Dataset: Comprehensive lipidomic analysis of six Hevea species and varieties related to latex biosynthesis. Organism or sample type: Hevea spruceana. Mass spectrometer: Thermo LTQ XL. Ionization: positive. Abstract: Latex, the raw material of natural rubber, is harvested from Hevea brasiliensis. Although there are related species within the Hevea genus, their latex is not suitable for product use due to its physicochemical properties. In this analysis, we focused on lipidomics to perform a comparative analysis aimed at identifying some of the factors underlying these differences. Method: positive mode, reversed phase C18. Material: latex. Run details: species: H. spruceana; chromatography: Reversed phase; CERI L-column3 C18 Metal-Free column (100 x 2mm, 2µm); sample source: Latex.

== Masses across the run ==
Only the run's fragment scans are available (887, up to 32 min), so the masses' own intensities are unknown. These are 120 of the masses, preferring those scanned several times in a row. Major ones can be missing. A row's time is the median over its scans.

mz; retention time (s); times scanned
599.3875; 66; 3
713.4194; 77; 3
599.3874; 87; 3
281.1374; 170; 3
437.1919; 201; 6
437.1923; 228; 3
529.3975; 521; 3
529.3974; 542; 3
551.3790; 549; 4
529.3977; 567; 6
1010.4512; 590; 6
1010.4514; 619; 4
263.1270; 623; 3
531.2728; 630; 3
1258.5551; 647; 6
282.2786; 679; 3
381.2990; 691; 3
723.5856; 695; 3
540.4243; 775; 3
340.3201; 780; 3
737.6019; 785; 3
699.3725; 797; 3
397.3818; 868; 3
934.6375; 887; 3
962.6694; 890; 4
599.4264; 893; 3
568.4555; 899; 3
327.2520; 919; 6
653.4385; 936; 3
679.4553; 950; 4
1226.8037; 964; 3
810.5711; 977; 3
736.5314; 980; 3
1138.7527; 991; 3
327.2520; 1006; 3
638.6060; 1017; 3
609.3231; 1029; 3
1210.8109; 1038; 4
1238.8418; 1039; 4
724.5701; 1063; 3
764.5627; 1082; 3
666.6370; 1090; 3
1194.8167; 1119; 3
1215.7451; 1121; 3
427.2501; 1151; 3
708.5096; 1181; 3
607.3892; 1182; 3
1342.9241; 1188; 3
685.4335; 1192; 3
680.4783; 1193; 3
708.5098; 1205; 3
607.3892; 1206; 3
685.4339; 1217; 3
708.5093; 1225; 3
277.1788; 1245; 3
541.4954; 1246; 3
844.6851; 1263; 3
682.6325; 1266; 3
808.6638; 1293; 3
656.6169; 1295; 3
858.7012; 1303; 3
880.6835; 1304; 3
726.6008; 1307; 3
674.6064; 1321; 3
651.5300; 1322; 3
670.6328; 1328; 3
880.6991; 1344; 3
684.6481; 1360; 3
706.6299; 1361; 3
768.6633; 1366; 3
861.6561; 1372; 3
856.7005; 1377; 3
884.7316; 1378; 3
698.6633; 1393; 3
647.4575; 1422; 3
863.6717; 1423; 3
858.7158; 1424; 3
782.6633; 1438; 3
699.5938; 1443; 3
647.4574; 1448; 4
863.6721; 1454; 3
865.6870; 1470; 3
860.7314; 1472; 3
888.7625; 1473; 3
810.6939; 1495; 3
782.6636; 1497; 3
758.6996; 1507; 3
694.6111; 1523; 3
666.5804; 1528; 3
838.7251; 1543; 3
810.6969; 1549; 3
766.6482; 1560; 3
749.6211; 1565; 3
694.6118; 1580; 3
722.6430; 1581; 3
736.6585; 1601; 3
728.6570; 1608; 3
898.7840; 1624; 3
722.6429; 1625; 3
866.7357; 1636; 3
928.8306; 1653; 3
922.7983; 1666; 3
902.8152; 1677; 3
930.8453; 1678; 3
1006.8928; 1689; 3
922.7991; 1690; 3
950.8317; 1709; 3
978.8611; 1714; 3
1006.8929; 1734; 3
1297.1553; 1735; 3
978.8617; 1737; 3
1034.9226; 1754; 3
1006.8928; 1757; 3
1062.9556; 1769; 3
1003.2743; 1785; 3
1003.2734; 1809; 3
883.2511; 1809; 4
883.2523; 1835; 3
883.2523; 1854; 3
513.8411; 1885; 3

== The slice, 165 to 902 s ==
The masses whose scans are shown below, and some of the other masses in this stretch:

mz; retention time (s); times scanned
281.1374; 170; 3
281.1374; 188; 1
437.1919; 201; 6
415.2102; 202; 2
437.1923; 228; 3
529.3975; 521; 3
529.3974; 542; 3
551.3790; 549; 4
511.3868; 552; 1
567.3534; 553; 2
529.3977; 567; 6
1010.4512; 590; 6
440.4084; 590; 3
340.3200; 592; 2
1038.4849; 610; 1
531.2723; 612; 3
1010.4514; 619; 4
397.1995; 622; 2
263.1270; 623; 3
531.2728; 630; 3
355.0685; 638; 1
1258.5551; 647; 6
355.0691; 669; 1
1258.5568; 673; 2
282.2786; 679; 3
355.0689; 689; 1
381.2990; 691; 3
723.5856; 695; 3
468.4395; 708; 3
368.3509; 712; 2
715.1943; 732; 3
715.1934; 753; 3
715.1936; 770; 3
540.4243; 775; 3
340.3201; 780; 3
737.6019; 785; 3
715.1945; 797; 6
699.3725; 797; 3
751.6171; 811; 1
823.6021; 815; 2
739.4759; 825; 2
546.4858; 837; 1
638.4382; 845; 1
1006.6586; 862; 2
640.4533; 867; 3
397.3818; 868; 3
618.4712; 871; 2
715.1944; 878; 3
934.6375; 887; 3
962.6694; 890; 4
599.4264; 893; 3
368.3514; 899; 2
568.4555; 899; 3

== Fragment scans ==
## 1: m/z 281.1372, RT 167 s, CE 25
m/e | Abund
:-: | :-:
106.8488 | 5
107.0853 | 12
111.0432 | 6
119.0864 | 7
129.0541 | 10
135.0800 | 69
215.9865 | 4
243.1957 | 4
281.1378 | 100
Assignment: Composition C15H21O5+; not identified further. Estimated probability 0.99.
Possible structures for C15H22O6 [M+H-H2O]+ (probability): 0.10 Cc1ccc(C2OC(CO)C(O)C(C(O)CO)O2)cc1C | 0.05 Cc1ccc(C2OCC(O)C(C(O)C(O)CO)O2)cc1C | 0.85 not listed
Annotated peaks: 107.0853 C8H11+ | 111.0432 C6H7O2+ | 129.0541 C6H9O3+ | 135.0800 C9H11O+ | 281.1378 C15H21O5+ (precursor)

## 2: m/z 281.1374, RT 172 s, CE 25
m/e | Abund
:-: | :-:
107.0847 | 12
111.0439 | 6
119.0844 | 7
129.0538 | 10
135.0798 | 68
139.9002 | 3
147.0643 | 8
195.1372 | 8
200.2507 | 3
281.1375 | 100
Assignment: Composition C15H21O5+; not identified further. Estimated probability 0.99.
Possible structures for C15H22O6 [M+H-H2O]+ (probability): 0.10 Cc1ccc(C2OC(CO)C(O)C(C(O)CO)O2)cc1C | 0.05 Cc1ccc(C2OCC(O)C(C(O)C(O)CO)O2)cc1C | 0.85 not listed
Annotated peaks: 107.0847 C8H11+ | 111.0439 C6H7O2+ | 119.0844 C9H11+ | 129.0538 C6H9O3+ | 135.0798 C9H11O+ | 147.0643 C6H11O4+ | 195.1372 C12H19O2+ | 281.1375 C15H21O5+ (precursor)

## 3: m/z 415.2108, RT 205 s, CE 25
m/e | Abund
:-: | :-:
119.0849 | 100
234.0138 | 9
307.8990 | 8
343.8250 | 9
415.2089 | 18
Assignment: Composition C24H31O6+; not identified further. Estimated probability 0.92.
Annotated peaks: 119.0849 C9H11+ | 415.2089 C24H31O6+ (precursor)

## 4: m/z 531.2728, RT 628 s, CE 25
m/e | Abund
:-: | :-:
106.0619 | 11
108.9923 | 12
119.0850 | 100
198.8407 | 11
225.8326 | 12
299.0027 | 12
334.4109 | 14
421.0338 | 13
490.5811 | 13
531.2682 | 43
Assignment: Tentative composition C33H39O6+. A better scan would help confirm this. Estimated probability 0.69.
Annotated peaks: 119.0850 C9H11+ | 531.2682 C33H39O6+ (precursor)

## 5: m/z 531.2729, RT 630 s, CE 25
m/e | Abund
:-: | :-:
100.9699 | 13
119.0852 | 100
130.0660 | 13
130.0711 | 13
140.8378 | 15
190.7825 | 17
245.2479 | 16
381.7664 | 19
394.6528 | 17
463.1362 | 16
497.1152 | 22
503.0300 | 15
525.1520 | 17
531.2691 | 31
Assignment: Tentative composition C33H39O6+. A better scan would help confirm this. Much of the strong signal is not assigned to this ion.

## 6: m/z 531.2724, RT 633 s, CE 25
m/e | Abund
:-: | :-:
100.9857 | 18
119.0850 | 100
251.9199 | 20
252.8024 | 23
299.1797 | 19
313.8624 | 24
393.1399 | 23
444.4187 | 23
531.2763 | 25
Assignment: Tentative composition C33H39O6+. A better scan would help confirm this.

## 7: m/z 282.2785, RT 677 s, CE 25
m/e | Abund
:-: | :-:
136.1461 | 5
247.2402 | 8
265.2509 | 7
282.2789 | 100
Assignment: Composition C18H36NO+; not identified further. Estimated probability 0.99.
Annotated peaks: 247.2402 C18H31+ | 265.2509 C18H33O+ | 282.2789 C18H36NO+ (precursor)

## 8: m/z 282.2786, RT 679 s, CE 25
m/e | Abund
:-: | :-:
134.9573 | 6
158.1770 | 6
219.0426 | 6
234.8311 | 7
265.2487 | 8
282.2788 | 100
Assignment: Tentative composition C18H36NO+.

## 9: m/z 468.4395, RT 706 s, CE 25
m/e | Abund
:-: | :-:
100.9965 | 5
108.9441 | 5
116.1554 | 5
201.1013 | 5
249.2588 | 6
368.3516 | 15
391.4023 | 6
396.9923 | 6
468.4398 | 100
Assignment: Composition C29H58NO3+; not identified further. A better scan would help confirm this.

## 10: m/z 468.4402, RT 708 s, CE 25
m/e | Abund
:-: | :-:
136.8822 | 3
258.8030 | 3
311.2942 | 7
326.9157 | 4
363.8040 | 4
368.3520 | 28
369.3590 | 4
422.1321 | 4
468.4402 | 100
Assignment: Composition C29H58NO3+; not identified further.

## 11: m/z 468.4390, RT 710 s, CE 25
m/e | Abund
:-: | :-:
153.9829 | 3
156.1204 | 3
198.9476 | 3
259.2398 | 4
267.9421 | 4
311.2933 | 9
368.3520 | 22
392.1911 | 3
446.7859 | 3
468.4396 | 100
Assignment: Composition C29H58NO3+; not identified further. A better scan would help confirm this.

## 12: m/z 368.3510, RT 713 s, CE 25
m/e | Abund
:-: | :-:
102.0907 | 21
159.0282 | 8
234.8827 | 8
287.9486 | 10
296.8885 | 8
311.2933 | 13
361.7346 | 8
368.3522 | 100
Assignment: Tentative composition C23H46NO2+. A better scan would help confirm this.

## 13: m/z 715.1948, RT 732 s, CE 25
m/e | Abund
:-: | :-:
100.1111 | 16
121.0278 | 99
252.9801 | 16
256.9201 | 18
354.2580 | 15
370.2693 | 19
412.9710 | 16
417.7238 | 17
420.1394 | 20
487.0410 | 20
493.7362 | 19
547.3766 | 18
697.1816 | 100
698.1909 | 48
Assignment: Precursor loses H2O to 697.1816. Low-mass fragments fit 100.1111 C6H14N+.

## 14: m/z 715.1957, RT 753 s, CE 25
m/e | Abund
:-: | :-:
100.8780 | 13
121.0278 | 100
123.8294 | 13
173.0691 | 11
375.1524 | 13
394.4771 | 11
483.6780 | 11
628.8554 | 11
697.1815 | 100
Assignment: Candidate ion formulas, none certain: C29H41NaO17P+ 0.26. Precursor loses H2O to 697.1815.

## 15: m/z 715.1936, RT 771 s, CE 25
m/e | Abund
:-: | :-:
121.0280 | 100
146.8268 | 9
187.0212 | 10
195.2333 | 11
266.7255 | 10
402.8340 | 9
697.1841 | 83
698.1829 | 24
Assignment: Candidate ion formulas, none certain: C45H31O9+ 0.29.

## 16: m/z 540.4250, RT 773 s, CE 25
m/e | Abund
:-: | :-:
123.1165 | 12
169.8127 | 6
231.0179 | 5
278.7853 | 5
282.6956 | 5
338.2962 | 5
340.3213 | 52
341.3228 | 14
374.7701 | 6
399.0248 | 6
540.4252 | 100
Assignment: Tentative composition C31H58NO6+. A better scan would help confirm this.

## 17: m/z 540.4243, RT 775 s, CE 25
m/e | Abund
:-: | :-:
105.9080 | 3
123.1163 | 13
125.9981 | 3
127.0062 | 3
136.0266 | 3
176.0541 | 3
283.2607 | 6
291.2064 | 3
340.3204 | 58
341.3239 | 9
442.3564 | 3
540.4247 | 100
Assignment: Composition C31H58NO6+; not identified further.

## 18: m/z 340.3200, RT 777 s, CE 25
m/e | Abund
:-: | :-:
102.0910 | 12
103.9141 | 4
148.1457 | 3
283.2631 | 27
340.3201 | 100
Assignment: Composition C21H42NO2+; not identified further.

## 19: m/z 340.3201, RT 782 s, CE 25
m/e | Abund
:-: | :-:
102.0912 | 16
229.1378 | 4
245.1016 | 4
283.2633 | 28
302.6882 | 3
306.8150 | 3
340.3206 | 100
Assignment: Composition C21H42NO2+; not identified further. A better scan would help confirm this.

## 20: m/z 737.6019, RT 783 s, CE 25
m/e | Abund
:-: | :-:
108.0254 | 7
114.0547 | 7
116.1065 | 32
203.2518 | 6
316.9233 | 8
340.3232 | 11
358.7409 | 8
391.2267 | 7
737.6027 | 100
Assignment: Low-mass fragments fit 116.1065 C6H14NO+, 114.0547 C5H8NO2+.

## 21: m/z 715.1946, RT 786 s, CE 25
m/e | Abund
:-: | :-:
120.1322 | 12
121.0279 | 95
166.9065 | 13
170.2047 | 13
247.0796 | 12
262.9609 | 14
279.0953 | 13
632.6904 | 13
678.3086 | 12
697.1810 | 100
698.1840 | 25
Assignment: Candidate ion formulas, none certain: C28H40KN2O17+ 0.45. Precursor loses H2O to 697.1810.

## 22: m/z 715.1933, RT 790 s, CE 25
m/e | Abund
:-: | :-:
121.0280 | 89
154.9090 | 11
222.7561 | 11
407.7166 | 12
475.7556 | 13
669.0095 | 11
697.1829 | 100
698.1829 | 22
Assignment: Candidate ion formulas, none certain: C45H31O9+ 0.12.

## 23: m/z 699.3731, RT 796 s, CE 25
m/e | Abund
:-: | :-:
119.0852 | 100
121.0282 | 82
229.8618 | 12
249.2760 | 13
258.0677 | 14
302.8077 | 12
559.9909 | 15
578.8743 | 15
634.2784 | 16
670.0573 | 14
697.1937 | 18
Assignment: Candidate ion formulas, none certain: C39H55O11+ 0.21. Low-mass fragments fit 119.0852 C9H11+.

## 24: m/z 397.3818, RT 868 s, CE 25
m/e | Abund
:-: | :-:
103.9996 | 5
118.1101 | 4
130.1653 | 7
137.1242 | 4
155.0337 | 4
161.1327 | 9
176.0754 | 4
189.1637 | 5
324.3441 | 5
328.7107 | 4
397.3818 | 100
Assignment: Composition C29H49+; not identified further. A better scan would help confirm this.

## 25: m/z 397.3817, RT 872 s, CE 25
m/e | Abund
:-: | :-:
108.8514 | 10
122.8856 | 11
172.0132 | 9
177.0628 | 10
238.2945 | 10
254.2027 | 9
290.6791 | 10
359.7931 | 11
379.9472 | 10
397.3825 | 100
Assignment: Composition C29H49+; not identified further. A better scan would help confirm this.

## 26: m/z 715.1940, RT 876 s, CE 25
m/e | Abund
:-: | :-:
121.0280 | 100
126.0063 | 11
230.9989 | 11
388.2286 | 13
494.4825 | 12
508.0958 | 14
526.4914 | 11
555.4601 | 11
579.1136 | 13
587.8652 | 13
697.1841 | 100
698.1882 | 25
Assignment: Formula C27H30ClF3N10O8 ([M+H]+), rings plus double bonds: 16. No structure assigned.
Annotated peaks: 579.1136 C22H21ClFN8O8+ | 697.1841 C27H29ClF3N10O7+

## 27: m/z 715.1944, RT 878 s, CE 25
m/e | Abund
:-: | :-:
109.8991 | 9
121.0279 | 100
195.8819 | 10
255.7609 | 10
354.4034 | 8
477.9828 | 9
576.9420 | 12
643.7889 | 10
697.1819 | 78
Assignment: Candidate ion formulas, none certain: C28H40KN2O17+ 0.83. The first would be C28H40N2O17 as [M+K]+. Assuming C28H40KN2O17+: assigned ions: 697.1819 C28H38KN2O16+, 477.9828 C13H13KNO16+, 121.0279 C7H5O2+. Precursor loses H2O to 697.1819.

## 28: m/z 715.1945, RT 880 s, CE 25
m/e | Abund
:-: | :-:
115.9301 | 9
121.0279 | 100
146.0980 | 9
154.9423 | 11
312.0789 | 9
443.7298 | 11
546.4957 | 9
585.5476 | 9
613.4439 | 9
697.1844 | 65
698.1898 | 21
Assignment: Candidate ion formulas, none certain: C45H31O9+ 0.44.

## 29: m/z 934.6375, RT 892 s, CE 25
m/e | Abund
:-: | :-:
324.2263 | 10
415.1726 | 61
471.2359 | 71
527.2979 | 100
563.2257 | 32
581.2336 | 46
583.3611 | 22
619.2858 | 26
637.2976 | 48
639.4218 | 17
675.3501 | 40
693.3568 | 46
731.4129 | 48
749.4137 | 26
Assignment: Tentatively CC(C)(C)c1cc(CCC(=O)OCC(CO)(COC(=O)CCc2cc(C(C)(C)C)c(O)c(C(C)(C)C)c2)COC(=O)CCc2cc(C(C)(C)C)c(O)c(C(C)(C)C)c2)cc(C(C)(C)C)c1O (C56H84O10, [M+NH4]+). Estimated probability 0.66.
Possible structures for C56H84O10 [M+NH4]+ (probability): 0.66 CC(C)(C)c1cc(CCC(=O)OCC(CO)(COC(=O)CCc2cc(C(C)(C)C)c(O)c(C(C)(C)C)c2)COC(=O)CCc2cc(C(C)(C)C)c(O)c(C(C)(C)C)c2)cc(C(C)(C)C)c1O | 0.34 not listed
Annotated peaks: 415.1726 C23H27O7+ | 471.2359 C27H35O7+ | 527.2979 C31H43O7+ | 581.2336 C32H37O10+ | 583.3611 C35H51O7+ | 637.2976 C36H45O10+ | 639.4218 C39H59O7+

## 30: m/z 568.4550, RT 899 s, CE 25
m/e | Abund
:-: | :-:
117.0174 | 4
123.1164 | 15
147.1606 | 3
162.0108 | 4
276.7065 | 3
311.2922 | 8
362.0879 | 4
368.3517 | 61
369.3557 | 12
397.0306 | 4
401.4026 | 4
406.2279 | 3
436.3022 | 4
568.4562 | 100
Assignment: Low-mass fragments fit 123.1164 C9H15+, 117.0174 C4H5O4+.

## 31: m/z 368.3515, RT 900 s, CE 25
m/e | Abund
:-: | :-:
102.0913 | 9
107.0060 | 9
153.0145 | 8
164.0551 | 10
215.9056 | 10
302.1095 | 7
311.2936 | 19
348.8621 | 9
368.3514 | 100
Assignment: Tentative composition C23H46NO2+.

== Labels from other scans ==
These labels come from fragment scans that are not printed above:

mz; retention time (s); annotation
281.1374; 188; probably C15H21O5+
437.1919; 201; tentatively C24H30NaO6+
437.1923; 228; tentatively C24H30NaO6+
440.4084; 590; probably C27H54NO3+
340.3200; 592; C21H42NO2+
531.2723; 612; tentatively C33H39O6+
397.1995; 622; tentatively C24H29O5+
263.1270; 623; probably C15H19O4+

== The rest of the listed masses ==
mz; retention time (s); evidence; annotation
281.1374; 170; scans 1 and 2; C15H21O5+
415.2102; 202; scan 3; C24H31O6+
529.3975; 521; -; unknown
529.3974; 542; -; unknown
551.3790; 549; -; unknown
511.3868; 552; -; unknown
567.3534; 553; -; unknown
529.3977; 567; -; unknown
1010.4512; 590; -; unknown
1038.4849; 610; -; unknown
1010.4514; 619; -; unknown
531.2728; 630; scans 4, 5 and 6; tentatively C33H39O6+
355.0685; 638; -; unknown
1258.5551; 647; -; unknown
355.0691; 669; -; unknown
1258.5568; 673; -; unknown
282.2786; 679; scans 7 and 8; C18H36NO+
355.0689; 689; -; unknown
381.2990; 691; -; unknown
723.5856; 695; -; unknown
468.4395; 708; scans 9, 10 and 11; probably C29H58NO3+
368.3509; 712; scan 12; tentatively C23H46NO2+
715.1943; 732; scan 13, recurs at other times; unknown (perhaps background, or a peak's tail)
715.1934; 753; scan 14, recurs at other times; unknown (perhaps background, or a peak's tail)
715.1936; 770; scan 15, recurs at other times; unknown (perhaps background, or a peak's tail)
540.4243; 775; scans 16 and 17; tentatively C31H58NO6+
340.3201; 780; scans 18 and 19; probably C21H42NO2+
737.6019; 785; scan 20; unknown
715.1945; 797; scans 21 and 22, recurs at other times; unknown (perhaps background, or a peak's tail)
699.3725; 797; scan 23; unknown
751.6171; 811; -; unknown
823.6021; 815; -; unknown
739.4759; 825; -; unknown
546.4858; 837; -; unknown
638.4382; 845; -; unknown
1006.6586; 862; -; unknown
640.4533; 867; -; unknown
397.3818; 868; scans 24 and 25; probably C29H49+
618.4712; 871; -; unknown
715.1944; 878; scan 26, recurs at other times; probably C27H30ClF3N10O8 [M+H]+ (perhaps background, or a peak's tail)
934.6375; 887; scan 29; tentatively CC(C)(C)c1cc(CCC(=O)OCC(CO)(COC(=O)CCc2cc(C(C)(C)C)c(O)c(C(C)(C)C)c2)COC(=O)CCc2cc(C(C)(C)C)c(O)c(C(C)(C)C)c2)cc(C(C)(C)C)c1O, C56H84O10 [M+NH4]+, usually a lab contaminant
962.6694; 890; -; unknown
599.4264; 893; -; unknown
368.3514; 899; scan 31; tentatively C23H46NO2+
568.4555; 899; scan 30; unknown